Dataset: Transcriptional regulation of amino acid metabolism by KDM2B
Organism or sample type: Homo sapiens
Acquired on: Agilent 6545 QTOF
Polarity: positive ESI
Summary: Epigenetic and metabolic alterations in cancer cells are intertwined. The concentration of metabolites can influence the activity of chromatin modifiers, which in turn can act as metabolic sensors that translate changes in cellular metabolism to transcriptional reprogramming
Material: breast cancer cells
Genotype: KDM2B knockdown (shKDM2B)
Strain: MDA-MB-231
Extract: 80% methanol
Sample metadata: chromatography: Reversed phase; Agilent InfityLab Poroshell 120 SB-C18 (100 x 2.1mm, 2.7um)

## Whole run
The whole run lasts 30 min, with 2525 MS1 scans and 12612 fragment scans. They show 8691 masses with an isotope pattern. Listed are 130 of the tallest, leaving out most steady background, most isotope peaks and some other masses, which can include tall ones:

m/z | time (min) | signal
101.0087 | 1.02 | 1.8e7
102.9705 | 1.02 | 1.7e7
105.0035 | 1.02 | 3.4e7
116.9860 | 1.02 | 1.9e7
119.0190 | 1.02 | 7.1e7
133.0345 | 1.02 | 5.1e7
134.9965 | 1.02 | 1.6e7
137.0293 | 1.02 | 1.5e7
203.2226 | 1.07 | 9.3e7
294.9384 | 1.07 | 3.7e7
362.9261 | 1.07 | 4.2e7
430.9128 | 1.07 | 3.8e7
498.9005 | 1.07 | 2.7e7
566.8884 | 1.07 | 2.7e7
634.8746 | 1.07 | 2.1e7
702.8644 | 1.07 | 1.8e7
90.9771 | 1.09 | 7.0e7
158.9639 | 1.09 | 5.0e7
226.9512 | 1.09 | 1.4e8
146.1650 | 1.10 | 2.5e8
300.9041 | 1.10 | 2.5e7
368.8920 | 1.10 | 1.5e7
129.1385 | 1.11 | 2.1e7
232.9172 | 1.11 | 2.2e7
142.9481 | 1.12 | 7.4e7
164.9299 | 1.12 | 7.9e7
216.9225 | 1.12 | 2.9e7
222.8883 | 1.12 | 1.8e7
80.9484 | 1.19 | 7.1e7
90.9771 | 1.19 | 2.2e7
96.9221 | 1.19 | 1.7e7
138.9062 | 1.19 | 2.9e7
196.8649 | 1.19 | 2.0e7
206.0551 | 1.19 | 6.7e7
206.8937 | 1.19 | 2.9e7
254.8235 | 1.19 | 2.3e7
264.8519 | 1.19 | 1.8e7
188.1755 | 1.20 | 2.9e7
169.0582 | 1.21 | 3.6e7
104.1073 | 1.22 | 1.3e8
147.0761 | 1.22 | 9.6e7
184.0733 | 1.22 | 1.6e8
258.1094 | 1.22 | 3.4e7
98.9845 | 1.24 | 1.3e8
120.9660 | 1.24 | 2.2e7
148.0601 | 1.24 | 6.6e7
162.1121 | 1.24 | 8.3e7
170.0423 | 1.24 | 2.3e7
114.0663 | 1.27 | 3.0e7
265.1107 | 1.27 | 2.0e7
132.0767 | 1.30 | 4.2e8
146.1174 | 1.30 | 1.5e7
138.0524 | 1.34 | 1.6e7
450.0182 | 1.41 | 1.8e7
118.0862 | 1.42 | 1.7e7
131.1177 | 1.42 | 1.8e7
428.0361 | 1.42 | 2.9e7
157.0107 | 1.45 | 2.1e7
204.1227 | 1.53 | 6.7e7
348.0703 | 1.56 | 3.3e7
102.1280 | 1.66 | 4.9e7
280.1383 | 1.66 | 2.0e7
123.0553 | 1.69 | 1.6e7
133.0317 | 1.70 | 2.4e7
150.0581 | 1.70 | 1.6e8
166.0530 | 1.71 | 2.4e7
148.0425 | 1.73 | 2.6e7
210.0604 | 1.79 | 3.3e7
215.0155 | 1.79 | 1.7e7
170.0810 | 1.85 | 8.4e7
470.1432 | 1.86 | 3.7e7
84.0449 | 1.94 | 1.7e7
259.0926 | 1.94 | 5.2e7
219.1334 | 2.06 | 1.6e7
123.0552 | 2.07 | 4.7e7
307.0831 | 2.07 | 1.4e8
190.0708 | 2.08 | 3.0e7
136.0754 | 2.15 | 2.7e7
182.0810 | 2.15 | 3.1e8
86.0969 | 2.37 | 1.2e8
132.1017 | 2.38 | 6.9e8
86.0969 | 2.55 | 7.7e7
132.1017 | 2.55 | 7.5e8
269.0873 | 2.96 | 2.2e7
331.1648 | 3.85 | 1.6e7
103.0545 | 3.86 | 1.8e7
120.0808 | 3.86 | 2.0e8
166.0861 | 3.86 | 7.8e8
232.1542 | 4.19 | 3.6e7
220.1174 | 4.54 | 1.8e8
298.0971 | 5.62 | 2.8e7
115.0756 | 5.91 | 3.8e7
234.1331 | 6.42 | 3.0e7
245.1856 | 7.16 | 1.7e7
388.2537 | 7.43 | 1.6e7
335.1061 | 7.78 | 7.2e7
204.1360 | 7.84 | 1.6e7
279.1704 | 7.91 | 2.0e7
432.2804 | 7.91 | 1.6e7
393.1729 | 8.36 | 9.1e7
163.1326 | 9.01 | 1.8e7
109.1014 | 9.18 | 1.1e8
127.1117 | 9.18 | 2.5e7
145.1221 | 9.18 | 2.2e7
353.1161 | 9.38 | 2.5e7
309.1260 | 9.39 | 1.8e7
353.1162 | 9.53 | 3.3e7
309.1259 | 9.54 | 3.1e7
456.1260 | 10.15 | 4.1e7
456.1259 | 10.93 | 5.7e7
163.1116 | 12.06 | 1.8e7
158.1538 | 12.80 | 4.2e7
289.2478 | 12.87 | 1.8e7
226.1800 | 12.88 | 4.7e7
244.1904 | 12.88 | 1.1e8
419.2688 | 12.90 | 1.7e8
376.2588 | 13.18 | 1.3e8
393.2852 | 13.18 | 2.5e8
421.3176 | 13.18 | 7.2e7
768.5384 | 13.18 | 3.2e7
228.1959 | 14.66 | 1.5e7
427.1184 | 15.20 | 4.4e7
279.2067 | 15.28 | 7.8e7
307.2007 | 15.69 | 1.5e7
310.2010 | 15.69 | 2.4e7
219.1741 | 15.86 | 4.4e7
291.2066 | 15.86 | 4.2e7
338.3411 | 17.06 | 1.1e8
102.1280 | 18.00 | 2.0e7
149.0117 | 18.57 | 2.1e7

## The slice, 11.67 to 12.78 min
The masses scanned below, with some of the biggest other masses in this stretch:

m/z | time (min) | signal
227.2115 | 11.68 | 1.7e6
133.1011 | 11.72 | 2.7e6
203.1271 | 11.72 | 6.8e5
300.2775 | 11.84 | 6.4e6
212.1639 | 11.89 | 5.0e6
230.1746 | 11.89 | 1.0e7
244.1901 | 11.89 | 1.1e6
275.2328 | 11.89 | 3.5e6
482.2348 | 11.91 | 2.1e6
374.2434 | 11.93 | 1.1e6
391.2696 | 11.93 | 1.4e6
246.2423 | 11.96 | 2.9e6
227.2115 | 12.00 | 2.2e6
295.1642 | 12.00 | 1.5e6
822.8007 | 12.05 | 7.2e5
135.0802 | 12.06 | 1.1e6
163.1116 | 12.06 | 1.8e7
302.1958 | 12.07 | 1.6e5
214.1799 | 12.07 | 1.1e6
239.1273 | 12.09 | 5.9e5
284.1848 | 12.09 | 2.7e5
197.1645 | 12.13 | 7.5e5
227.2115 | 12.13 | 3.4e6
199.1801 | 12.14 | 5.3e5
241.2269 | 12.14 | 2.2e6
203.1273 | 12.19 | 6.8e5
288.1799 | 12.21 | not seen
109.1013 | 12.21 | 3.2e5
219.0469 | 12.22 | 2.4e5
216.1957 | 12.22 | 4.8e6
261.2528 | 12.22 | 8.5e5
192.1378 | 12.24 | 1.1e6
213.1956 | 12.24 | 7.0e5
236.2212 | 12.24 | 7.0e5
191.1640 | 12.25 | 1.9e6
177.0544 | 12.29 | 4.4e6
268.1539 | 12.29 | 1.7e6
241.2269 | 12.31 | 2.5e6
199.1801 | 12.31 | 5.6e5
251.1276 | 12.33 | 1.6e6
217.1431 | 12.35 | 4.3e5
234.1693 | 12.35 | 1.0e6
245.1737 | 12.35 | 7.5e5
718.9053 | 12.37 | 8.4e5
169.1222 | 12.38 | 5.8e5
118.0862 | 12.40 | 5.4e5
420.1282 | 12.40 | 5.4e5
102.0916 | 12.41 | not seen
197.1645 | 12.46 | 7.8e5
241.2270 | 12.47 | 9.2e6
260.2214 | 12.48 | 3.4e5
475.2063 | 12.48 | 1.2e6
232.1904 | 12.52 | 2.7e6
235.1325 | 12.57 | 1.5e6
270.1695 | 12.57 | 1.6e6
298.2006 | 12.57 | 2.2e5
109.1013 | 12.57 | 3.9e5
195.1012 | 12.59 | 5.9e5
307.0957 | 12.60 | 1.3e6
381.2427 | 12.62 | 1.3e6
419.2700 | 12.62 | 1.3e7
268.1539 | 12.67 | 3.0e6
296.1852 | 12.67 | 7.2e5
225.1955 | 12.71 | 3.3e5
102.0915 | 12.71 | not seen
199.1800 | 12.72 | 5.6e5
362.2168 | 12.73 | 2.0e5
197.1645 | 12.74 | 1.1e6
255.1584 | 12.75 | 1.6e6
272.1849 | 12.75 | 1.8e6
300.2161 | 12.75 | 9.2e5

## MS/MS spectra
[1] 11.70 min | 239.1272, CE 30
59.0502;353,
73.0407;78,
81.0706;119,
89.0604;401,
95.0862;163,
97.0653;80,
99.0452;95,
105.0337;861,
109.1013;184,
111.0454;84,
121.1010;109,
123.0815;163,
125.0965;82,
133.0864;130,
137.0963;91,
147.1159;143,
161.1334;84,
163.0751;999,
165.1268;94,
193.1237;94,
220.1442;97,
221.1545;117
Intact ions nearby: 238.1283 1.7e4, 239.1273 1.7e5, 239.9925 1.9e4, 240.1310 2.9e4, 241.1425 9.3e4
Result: Likely formula C13H18O4 ([M+H]+, ion C13H19O4+). Class: Benzene and substituted derivatives.
Peak formulas, by exact mass: 59.0502 C3H7O+; 81.0706 C6H9+; 89.0604 C4H9O2+; 95.0862 C7H11+; 97.0653 C6H9O+; 99.0452 C5H7O2+; 105.0337 C7H5O+; 109.1013 C8H13+; 111.0454 C6H7O2+; 121.1010 C9H13+; 123.0815 C8H11O+; 125.0965 C8H13O+; 133.0864 C6H13O3+; 137.0963 C9H13O+; 161.1334 C12H17+ loss of CH2O4; 163.0751 C10H11O2+ loss of C3H8O2; 193.1237 C12H17O2+ loss of CH2O2

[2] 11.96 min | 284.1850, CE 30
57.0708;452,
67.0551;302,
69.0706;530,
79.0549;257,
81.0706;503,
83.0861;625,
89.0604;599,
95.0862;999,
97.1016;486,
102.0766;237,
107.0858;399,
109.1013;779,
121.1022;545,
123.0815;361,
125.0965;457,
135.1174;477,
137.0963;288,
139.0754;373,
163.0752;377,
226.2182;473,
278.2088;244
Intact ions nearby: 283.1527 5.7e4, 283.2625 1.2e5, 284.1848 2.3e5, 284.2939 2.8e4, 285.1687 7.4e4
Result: Likely formula C15H22O4 ([M+NH4]+, ion C15H26NO4+).
Peak formulas, by exact mass: 57.0708 C4H9+; 67.0551 C5H7+; 69.0706 C5H9+; 79.0549 C6H7+; 81.0706 C6H9+; 83.0861 C6H11+; 95.0862 C7H11+; 97.1016 C7H13+; 107.0858 C8H11+; 109.1013 C8H13+; 121.1022 C9H13+; 123.0815 C8H11O+; 125.0965 C8H13O+; 135.1174 C10H15+; 137.0963 C9H13O+; 139.0754 C8H11O2+

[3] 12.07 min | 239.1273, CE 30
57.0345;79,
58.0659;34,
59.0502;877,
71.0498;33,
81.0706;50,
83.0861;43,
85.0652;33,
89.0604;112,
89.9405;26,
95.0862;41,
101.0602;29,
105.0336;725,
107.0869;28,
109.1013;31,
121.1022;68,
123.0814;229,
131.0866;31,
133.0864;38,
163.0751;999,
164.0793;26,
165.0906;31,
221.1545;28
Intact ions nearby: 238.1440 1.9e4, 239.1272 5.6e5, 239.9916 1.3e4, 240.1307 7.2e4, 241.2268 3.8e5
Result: Likely formula C13H18O4 ([M+H]+, ion C13H19O4+). Class: Benzene and substituted derivatives.
Peak formulas, by exact mass: 57.0345 C3H5O+; 59.0502 C3H7O+; 81.0706 C6H9+; 83.0861 C6H11+; 89.0604 C4H9O2+; 95.0862 C7H11+; 105.0336 C7H5O+; 121.1022 C9H13+; 123.0814 C8H11O+; 163.0751 C10H11O2+ loss of C3H8O2
Candidates for C13H18O4 [M+H]+, with the chance of each: 1-(2-hydroxypropoxy)propan-2-yl benzoate, CC(O)COCC(C)OC(=O)c1ccccc1: 0.10; other: 0.90

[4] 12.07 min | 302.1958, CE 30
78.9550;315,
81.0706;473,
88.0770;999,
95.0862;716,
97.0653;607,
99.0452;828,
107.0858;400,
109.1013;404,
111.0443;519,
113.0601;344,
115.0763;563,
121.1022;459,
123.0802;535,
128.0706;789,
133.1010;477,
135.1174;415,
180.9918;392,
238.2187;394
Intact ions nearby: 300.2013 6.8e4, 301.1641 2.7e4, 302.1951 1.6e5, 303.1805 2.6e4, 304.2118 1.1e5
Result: Best ion formula, uncertain: C15H28NO5+.
Peak formulas, by exact mass: 81.0706 C6H9+; 88.0770 C4H10NO+; 95.0862 C7H11+; 97.0653 C6H9O+; 99.0452 C5H7O2+; 107.0858 C8H11+; 109.1013 C8H13+; 111.0443 C6H7O2+; 113.0601 C6H9O2+; 115.0763 C6H11O2+; 121.1022 C9H13+; 123.0802 C8H11O+; 128.0706 C6H10NO2+; 133.1010 C10H13+; 135.1174 C10H15+

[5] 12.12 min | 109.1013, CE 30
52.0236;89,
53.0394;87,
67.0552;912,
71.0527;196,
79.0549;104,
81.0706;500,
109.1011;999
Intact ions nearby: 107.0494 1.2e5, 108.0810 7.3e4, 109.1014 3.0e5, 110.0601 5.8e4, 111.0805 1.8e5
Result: Composition C8H13+; not identified further.
Peak formulas, by exact mass: 53.0394 C4H5+ loss of C4H8; 67.0552 C5H7+ loss of C3H6; 79.0549 C6H7+ loss of C2H6; 81.0706 C6H9+ loss of C2H4; 109.1011 precursor

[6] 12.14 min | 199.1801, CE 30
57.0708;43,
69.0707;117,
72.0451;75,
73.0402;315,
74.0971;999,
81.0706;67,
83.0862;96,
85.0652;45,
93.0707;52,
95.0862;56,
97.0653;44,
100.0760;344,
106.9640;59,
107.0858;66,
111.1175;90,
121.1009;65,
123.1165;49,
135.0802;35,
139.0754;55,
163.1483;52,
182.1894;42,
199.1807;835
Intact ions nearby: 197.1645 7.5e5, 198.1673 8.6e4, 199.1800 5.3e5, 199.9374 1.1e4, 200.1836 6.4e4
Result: Likely formula C11H22N2O ([M+H]+, ion C11H23N2O+).
Peak formulas, by exact mass: 57.0708 C4H9+; 69.0707 C5H9+; 72.0451 C3H6NO+; 73.0402 C2H5N2O+; 74.0971 C4H12N+; 81.0706 C6H9+; 83.0862 C6H11+; 85.0652 C5H9O+; 93.0707 C7H9+; 95.0862 C7H11+; 97.0653 C6H9O+; 100.0760 C5H10NO+ loss of C6H13N; 107.0858 C8H11+; 111.1175 C8H15+ loss of C3H8N2O; 121.1009 C9H13+; 123.1165 C9H15+ loss of C2H8N2O; 199.1807 precursor
Candidates for C11H22N2O [M+H]+, with the chance of each: 3-cyclohexyl-1,1-diethylurea, CCN(CC)C(=O)NC1CCCCC1: 0.10; other: 0.90

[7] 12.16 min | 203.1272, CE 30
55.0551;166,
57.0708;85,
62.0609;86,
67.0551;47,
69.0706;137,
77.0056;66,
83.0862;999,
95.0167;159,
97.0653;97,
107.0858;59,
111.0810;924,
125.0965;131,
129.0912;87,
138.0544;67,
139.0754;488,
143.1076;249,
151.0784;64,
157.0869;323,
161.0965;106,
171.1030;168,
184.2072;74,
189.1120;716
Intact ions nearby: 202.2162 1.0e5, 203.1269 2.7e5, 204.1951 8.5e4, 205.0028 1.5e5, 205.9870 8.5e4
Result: Likely formula C10H18O4 ([M+H]+, ion C10H19O4+). Class: Fatty Acyls.
Peak formulas, by exact mass: 55.0551 C4H7+; 57.0708 C4H9+; 67.0551 C5H7+; 69.0706 C5H9+; 83.0862 C6H11+; 97.0653 C6H9O+; 107.0858 C8H11+; 111.0810 C7H11O+ loss of C3H8O3; 125.0965 C8H13O+ loss of C2H6O3; 129.0912 C7H13O2+ loss of C3H6O2; 139.0754 C8H11O2+; 143.1076 C8H15O2+ loss of C2H4O2; 157.0869 C8H13O3+ loss of C2H6O; 171.1030 C9H15O3+ loss of CH4O; 189.1120 C9H17O4+ loss of CH2
Candidates for C10H18O4 [M+H]+, with the chance of each: 8-ethoxy-8-oxooctanoic acid, CCOC(=O)CCCCCCC(=O)O: 0.18; Dimethyl suberate, COC(=O)CCCCCCC(=O)OC: 0.13; Sebacic acid, O=C(O)CCCCCCCCC(=O)O: 0.09; COC(=O)CCCCCCCC(=O)O: 0.08; other: 0.52

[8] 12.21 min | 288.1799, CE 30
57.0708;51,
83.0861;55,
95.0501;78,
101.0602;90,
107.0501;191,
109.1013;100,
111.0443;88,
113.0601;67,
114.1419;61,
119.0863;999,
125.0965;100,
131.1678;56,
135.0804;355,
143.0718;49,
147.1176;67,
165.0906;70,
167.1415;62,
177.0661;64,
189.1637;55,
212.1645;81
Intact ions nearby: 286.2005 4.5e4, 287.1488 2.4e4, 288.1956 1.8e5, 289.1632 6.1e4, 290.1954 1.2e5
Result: Likely formula C14H22O5 ([M+NH4]+, ion C14H26NO5+).
Peak formulas, by exact mass: 57.0708 C4H9+; 83.0861 C6H11+; 95.0501 C6H7O+; 101.0602 C5H9O2+; 107.0501 C7H7O+; 109.1013 C8H13+; 111.0443 C6H7O2+; 113.0601 C6H9O2+; 119.0863 C9H11+; 125.0965 C8H13O+; 135.0804 C9H11O+; 147.1176 C11H15+; 212.1645 C12H22NO2+ loss of C2H4O3

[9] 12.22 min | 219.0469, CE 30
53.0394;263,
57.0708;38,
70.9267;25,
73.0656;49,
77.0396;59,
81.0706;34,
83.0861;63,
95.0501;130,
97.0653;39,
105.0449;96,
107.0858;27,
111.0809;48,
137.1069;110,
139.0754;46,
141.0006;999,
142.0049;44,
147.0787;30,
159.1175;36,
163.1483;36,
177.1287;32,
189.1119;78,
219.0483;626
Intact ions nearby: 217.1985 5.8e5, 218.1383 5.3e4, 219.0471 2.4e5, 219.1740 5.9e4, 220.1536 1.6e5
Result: C12H10O2S, seen as [M+H]+; assigned to Diphenylsulfone, O=S(=O)(c1ccccc1)c1ccccc1. Class: Benzene and substituted derivatives.
Peak formulas, by exact mass: 53.0394 C4H5+; 77.0396 C6H5+ phenyl; 95.0501 C6H7O+; 141.0006 C6H5O2S+ loss of C6H6; 219.0483 precursor
Candidates for C12H10O2S [M+H]+, with the chance of each: Diphenylsulfone, O=S(=O)(c1ccccc1)c1ccccc1: 0.90; other: 0.10

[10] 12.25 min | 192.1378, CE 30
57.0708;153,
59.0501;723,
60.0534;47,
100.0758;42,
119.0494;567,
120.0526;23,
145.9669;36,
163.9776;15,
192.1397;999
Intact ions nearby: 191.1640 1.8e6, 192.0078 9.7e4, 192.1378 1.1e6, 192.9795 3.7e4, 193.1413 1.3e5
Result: Composition C12H18NO+; not identified further. Class: Benzene and substituted derivatives.
Peak formulas, by exact mass: 57.0708 C4H9+; 59.0501 C3H7O+; 100.0758 C5H10NO+ loss of C7H8; 119.0494 C8H7O+ loss of C4H11N; 192.1397 precursor

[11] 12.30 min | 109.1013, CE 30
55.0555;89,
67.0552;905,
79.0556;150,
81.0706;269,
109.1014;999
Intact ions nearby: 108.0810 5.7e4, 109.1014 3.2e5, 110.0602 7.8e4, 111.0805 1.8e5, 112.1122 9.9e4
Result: Composition C8H13+; not identified further.
Peak formulas, by exact mass: 67.0552 C5H7+ loss of C3H6; 81.0706 C6H9+ loss of C2H4; 109.1014 precursor

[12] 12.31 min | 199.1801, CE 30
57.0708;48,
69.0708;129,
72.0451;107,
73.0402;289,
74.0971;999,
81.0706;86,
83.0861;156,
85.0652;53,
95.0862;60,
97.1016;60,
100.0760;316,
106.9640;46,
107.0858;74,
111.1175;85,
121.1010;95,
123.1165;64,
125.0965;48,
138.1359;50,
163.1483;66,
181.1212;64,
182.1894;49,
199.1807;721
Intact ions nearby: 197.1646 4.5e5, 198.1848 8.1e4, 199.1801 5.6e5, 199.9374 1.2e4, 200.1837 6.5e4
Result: Likely formula C11H22N2O ([M+H]+, ion C11H23N2O+).
Peak formulas, by exact mass: 57.0708 C4H9+; 69.0708 C5H9+; 72.0451 C3H6NO+; 73.0402 C2H5N2O+; 74.0971 C4H12N+; 81.0706 C6H9+; 83.0861 C6H11+; 85.0652 C5H9O+; 95.0862 C7H11+; 97.1016 C7H13+; 100.0760 C5H10NO+ loss of C6H13N; 107.0858 C8H11+; 111.1175 C8H15+ loss of C3H8N2O; 121.1010 C9H13+; 123.1165 C9H15+ loss of C2H8N2O; 125.0965 C8H13O+ loss of C3H10N2; 199.1807 precursor
Candidates for C11H22N2O [M+H]+, with the chance of each: 3-cyclohexyl-1,1-diethylurea, CCN(CC)C(=O)NC1CCCCC1: 0.10; other: 0.90

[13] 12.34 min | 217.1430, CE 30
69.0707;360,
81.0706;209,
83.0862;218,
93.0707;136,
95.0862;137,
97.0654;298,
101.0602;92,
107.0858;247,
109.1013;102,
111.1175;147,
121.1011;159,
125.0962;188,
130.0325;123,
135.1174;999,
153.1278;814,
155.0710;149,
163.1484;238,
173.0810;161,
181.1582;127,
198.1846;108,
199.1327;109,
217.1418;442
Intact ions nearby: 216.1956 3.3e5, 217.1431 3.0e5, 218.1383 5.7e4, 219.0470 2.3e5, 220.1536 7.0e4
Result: Composition C11H21O4+; not identified further.
Peak formulas, by exact mass: 69.0707 C5H9+; 81.0706 C6H9+; 83.0862 C6H11+; 93.0707 C7H9+; 95.0862 C7H11+; 97.0654 C6H9O+; 101.0602 C5H9O2+; 107.0858 C8H11+; 109.1013 C8H13+; 111.1175 C8H15+; 121.1011 C9H13+; 125.0962 C8H13O+ loss of C3H8O3; 135.1174 C10H15+; 153.1278 C10H17O+ loss of CH2O2 + H2O; 155.0710 C8H11O3+; 173.0810 C8H13O4+ loss of C3H8; 199.1327 C11H19O3+ loss of H2O; 217.1418 precursor

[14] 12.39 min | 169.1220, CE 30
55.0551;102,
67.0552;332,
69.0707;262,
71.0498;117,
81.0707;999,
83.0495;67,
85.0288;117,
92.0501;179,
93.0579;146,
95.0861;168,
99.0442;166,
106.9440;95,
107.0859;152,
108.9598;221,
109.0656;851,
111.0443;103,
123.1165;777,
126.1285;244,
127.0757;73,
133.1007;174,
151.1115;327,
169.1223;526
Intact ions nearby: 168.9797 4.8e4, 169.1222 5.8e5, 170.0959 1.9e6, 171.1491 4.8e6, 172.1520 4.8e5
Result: Composition C10H17O2+; not identified further.
Peak formulas, by exact mass: 55.0551 C4H7+; 67.0552 C5H7+; 69.0707 C5H9+; 71.0498 C4H7O+ loss of C6H10O; 81.0707 C6H9+ loss of C4H8O2; 83.0495 C5H7O+ loss of C5H10O; 85.0288 C4H5O2+ loss of C6H12; 95.0861 C7H11+ loss of C3H6O2; 99.0442 C5H7O2+ loss of C5H10; 107.0859 C8H11+ loss of C2H6O2; 109.0656 C7H9O+ loss of C3H8O; 111.0443 C6H7O2+ loss of C4H10; 123.1165 C9H15+ loss of CH2O2; 127.0757 C7H11O2+ loss of C3H6; 133.1007 C10H13+ loss of 2 H2O; 151.1115 C10H15O+ loss of H2O; 169.1223 precursor

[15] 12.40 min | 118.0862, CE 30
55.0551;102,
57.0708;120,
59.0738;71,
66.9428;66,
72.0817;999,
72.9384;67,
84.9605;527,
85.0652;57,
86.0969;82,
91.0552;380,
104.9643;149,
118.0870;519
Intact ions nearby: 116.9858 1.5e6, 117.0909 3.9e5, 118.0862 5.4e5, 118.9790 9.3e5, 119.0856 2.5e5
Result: Composition C5H12NO2+; not identified further. Class: Carboxylic acids and derivatives.
Peak formulas, by exact mass: 55.0551 C4H7+ loss of CH5NO2; 57.0708 C4H9+ loss of CH3NO2; 72.0817 C4H10N+ loss of CH2O2; 118.0870 precursor

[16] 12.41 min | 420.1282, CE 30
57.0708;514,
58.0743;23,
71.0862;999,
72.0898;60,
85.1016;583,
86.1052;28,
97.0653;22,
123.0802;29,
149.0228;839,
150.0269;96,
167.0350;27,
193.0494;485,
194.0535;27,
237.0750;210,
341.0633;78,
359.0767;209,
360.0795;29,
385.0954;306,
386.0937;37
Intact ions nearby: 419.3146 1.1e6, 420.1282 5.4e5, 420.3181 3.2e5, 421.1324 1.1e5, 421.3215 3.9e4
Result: Likely formula C20H18O9 ([M+NH4]+, ion C20H22NO9+).
Peak formulas, by exact mass: 57.0708 C4H9+; 71.0862 C5H11+; 85.1016 C6H13+; 193.0494 C10H9O4+; 359.0767 C18H15O8+ loss of C2H7NO
Candidates for C20H18O9 [M+NH4]+, with the chance of each: O=C(O)c1ccc(C(=O)OCCOC(=O)c2ccc(C(=O)OCCO)cc2)cc1: 0.15; other: 0.85

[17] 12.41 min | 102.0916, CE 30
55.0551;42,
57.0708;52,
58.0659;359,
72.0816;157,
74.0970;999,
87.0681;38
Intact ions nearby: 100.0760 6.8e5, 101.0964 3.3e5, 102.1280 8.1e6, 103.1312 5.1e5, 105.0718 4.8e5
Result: Composition C5H12NO+; not identified further.
Peak formulas, by exact mass: 55.0551 C4H7+ loss of CH5NO; 57.0708 C4H9+ loss of CH3NO; 58.0659 C3H8N+ loss of C2H4O; 72.0816 C4H10N+ loss of CH2O; 74.0970 C4H12N+ loss of CO

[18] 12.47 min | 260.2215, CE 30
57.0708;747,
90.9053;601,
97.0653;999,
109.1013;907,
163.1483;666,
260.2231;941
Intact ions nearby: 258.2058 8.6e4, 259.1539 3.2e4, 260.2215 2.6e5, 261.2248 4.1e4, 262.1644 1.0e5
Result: Composition C14H30NO3+; not identified further.
Peak formulas, by exact mass: 57.0708 C4H9+; 97.0653 C6H9O+; 109.1013 C8H13+; 163.1483 C12H19+; 260.2231 precursor

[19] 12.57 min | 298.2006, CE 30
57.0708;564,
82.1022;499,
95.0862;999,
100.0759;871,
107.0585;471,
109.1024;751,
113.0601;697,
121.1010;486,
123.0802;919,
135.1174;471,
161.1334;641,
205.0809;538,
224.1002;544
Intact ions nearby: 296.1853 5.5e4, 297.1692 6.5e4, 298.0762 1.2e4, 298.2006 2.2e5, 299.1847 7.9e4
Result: Composition C16H28NO4+; not identified further.
Peak formulas, by exact mass: 57.0708 C4H9+; 95.0862 C7H11+; 100.0759 C5H10NO+; 109.1024 C8H13+; 113.0601 C6H9O2+; 121.1010 C9H13+; 123.0802 C8H11O+; 135.1174 C10H15+; 161.1334 C12H17+

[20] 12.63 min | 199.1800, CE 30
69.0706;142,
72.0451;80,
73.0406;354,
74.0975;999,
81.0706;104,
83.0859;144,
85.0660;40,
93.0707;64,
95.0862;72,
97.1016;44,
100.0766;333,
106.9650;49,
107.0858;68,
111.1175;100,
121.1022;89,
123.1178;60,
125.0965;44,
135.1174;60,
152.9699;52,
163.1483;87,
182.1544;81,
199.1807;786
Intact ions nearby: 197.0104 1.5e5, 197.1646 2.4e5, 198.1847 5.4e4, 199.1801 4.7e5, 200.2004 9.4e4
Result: Likely formula C11H22N2O ([M+H]+, ion C11H23N2O+).
Peak formulas, by exact mass: 69.0706 C5H9+; 72.0451 C3H6NO+; 73.0406 C2H5N2O+; 74.0975 C4H12N+; 81.0706 C6H9+; 83.0859 C6H11+; 85.0660 C5H9O+; 93.0707 C7H9+; 95.0862 C7H11+; 97.1016 C7H13+; 100.0766 C5H10NO+ loss of C6H13N; 107.0858 C8H11+; 111.1175 C8H15+ loss of C3H8N2O; 121.1022 C9H13+; 123.1178 C9H15+ loss of C2H8N2O; 125.0965 C8H13O+ loss of C3H10N2; 135.1174 C10H15+; 182.1544 C11H20NO+ loss of NH3; 199.1807 precursor
Candidates for C11H22N2O [M+H]+, with the chance of each: 3-cyclohexyl-1,1-diethylurea, CCN(CC)C(=O)NC1CCCCC1: 0.10; other: 0.90

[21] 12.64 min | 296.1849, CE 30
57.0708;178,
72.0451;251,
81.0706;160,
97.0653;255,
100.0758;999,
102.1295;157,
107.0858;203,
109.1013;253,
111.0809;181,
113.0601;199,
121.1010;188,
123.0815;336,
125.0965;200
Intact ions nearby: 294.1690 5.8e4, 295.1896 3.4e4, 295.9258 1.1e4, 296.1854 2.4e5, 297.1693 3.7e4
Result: Composition C16H26NO4+; not identified further.
Peak formulas, by exact mass: 57.0708 C4H9+; 81.0706 C6H9+; 97.0653 C6H9O+; 107.0858 C8H11+; 109.1013 C8H13+; 111.0809 C7H11O+; 113.0601 C6H9O2+; 121.1010 C9H13+; 123.0815 C8H11O+; 125.0965 C8H13O+

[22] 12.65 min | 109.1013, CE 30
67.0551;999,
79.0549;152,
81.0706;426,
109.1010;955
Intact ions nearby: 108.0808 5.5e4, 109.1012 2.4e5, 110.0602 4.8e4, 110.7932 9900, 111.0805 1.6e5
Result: Composition C8H13+; not identified further.
Peak formulas, by exact mass: 67.0551 C5H7+ loss of C3H6; 79.0549 C6H7+ loss of C2H6; 81.0706 C6H9+ loss of C2H4; 109.1010 precursor

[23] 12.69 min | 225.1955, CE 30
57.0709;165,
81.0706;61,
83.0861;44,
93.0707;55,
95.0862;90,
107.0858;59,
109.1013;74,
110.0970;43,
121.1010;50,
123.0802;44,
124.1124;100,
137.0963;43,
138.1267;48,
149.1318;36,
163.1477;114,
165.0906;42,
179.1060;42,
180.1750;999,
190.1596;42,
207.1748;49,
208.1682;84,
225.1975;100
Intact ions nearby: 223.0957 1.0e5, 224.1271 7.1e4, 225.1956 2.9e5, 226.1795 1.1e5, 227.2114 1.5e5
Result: Composition C13H25N2O+; not identified further.
Peak formulas, by exact mass: 57.0709 C4H9+; 81.0706 C6H9+; 83.0861 C6H11+; 93.0707 C7H9+; 95.0862 C7H11+; 107.0858 C8H11+; 109.1013 C8H13+; 110.0970 C7H12N+; 121.1010 C9H13+; 123.0802 C8H11O+; 124.1124 C8H14N+; 137.0963 C9H13O+ loss of C4H12N2; 180.1750 C12H22N+ loss of CH3NO; 190.1596 C13H20N+ loss of H2O + NH3; 225.1975 precursor

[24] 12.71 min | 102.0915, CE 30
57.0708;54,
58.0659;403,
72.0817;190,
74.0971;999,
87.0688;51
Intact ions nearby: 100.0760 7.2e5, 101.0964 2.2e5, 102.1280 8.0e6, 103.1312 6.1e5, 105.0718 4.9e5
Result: Composition C5H12NO+; not identified further.
Peak formulas, by exact mass: 57.0708 C4H9+ loss of CH3NO; 58.0659 C3H8N+ loss of C2H4O; 72.0817 C4H10N+ loss of CH2O; 74.0971 C4H12N+ loss of CO

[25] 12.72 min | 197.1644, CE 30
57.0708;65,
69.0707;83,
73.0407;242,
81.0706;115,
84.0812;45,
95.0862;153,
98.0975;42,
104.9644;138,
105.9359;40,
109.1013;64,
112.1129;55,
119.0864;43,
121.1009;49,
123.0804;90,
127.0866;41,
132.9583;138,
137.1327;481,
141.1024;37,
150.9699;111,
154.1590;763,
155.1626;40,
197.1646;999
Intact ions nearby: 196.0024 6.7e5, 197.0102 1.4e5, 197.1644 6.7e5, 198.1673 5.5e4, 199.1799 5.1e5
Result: Likely formula C11H20N2O ([M+H]+, ion C11H21N2O+).
Peak formulas, by exact mass: 57.0708 C4H9+; 69.0707 C5H9+; 73.0407 C2H5N2O+; 81.0706 C6H9+; 84.0812 C5H10N+; 95.0862 C7H11+; 98.0975 C6H12N+ loss of C5H9NO; 109.1013 C8H13+ loss of C3H8N2O; 112.1129 C7H14N+ loss of C4H7NO; 119.0864 C9H11+; 121.1009 C9H13+ loss of C2H8N2O; 123.0804 C8H11O+ loss of C3H10N2; 127.0866 C6H11N2O+ loss of C5H10; 137.1327 C10H17+ loss of CH4N2O; 141.1024 C7H13N2O+ loss of C4H8; 154.1590 C10H20N+ loss of HNCO; 197.1646 precursor

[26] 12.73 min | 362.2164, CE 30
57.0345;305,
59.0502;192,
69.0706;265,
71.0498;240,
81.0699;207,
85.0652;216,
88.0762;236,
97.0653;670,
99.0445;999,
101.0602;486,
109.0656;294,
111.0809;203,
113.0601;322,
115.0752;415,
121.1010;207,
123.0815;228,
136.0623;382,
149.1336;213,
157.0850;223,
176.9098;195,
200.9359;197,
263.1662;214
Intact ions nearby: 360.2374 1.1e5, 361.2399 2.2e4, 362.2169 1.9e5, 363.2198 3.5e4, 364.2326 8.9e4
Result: Composition C17H32NO7+; not identified further.
Peak formulas, by exact mass: 57.0345 C3H5O+; 59.0502 C3H7O+; 69.0706 C5H9+; 71.0498 C4H7O+; 81.0699 C6H9+; 85.0652 C5H9O+; 97.0653 C6H9O+; 99.0445 C5H7O2+; 101.0602 C5H9O2+; 109.0656 C7H9O+; 111.0809 C7H11O+; 113.0601 C6H9O2+; 115.0752 C6H11O2+; 121.1010 C9H13+; 123.0815 C8H11O+; 149.1336 C11H17+

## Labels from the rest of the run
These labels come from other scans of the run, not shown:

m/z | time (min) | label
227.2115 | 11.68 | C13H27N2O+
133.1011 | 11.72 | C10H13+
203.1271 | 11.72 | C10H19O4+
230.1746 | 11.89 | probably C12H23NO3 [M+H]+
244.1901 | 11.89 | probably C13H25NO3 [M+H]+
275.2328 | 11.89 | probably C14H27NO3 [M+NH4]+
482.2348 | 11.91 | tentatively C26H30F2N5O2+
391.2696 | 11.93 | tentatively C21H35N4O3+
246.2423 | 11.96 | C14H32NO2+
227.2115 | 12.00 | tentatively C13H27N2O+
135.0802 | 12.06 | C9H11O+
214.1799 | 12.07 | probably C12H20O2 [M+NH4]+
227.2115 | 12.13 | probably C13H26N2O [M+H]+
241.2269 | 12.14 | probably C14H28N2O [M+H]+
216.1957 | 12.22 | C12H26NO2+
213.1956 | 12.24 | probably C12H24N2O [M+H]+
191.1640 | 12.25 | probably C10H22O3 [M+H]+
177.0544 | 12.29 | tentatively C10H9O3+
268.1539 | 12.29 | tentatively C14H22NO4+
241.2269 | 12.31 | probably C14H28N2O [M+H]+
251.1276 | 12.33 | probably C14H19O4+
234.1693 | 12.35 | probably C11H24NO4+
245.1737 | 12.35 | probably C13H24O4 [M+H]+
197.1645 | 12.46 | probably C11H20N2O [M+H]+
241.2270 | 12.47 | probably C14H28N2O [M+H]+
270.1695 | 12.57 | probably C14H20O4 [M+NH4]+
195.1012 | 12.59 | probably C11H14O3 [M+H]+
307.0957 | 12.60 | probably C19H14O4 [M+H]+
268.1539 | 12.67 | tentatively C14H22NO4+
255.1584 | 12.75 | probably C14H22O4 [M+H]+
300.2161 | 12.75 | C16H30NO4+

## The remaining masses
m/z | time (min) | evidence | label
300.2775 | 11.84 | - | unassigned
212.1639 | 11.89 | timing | probably [M+H-H2O]+ of the molecule that gives 230.1746 (C12H23NO3)
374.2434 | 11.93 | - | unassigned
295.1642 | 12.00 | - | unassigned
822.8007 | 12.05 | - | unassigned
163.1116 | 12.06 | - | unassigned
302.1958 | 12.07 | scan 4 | tentatively C15H28NO5+
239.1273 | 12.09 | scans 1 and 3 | probably C13H18O4 [M+H]+
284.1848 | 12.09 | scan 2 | probably C15H22O4 [M+NH4]+
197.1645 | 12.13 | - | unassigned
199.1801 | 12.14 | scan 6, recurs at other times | probably C11H22N2O [M+H]+ (perhaps background, or a peak's tail)
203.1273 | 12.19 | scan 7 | probably C10H18O4 [M+H]+
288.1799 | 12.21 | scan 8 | probably C14H22O5 [M+NH4]+ (not in the survey scan, so doubtful)
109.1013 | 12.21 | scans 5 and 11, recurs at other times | C8H13+ (perhaps background, or a peak's tail)
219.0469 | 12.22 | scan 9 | Diphenylsulfone, C12H10O2S [M+H]+, usually a lab contaminant
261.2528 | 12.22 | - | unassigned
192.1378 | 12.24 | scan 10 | C12H18NO+
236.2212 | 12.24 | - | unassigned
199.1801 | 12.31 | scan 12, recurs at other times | probably C11H22N2O [M+H]+ (perhaps background, or a peak's tail)
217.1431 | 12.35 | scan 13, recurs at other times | C11H21O4+ (perhaps background, or a peak's tail)
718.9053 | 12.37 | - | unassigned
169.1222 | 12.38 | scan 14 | C10H17O2+
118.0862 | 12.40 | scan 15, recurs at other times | C5H12NO2+ (perhaps background, or a peak's tail)
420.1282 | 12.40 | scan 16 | probably C20H18O9 [M+NH4]+
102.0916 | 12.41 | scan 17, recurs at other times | C5H12NO+ (not in the survey scan, so doubtful) (perhaps background, or a peak's tail)
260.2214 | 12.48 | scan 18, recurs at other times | C14H30NO3+ (perhaps background, or a peak's tail)
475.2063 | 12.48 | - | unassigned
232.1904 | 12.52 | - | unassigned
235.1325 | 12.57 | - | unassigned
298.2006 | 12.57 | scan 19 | C16H28NO4+
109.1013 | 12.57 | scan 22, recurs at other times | C8H13+ (perhaps background, or a peak's tail)
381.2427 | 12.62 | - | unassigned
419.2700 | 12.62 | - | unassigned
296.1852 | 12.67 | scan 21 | C16H26NO4+
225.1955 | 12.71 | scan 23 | C13H25N2O+
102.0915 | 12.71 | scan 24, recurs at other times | C5H12NO+ (not in the survey scan, so doubtful) (perhaps background, or a peak's tail)
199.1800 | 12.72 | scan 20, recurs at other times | probably C11H22N2O [M+H]+ (perhaps background, or a peak's tail)
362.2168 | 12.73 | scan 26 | C17H32NO7+
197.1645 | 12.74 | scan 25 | probably C11H20N2O [M+H]+
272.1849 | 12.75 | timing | probably [M+NH4]+ of the molecule that gives 255.1584 (C14H22O4)

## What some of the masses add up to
- At 11.89 min, 2 masses probably come from one molecule, C12H23NO3: 230.1746 [M+H]+ and 212.1639 [M+H-H2O]+.
- At 12.75 min, 2 masses probably come from one molecule, C14H22O4: 255.1584 [M+H]+ and 272.1849 [M+NH4]+.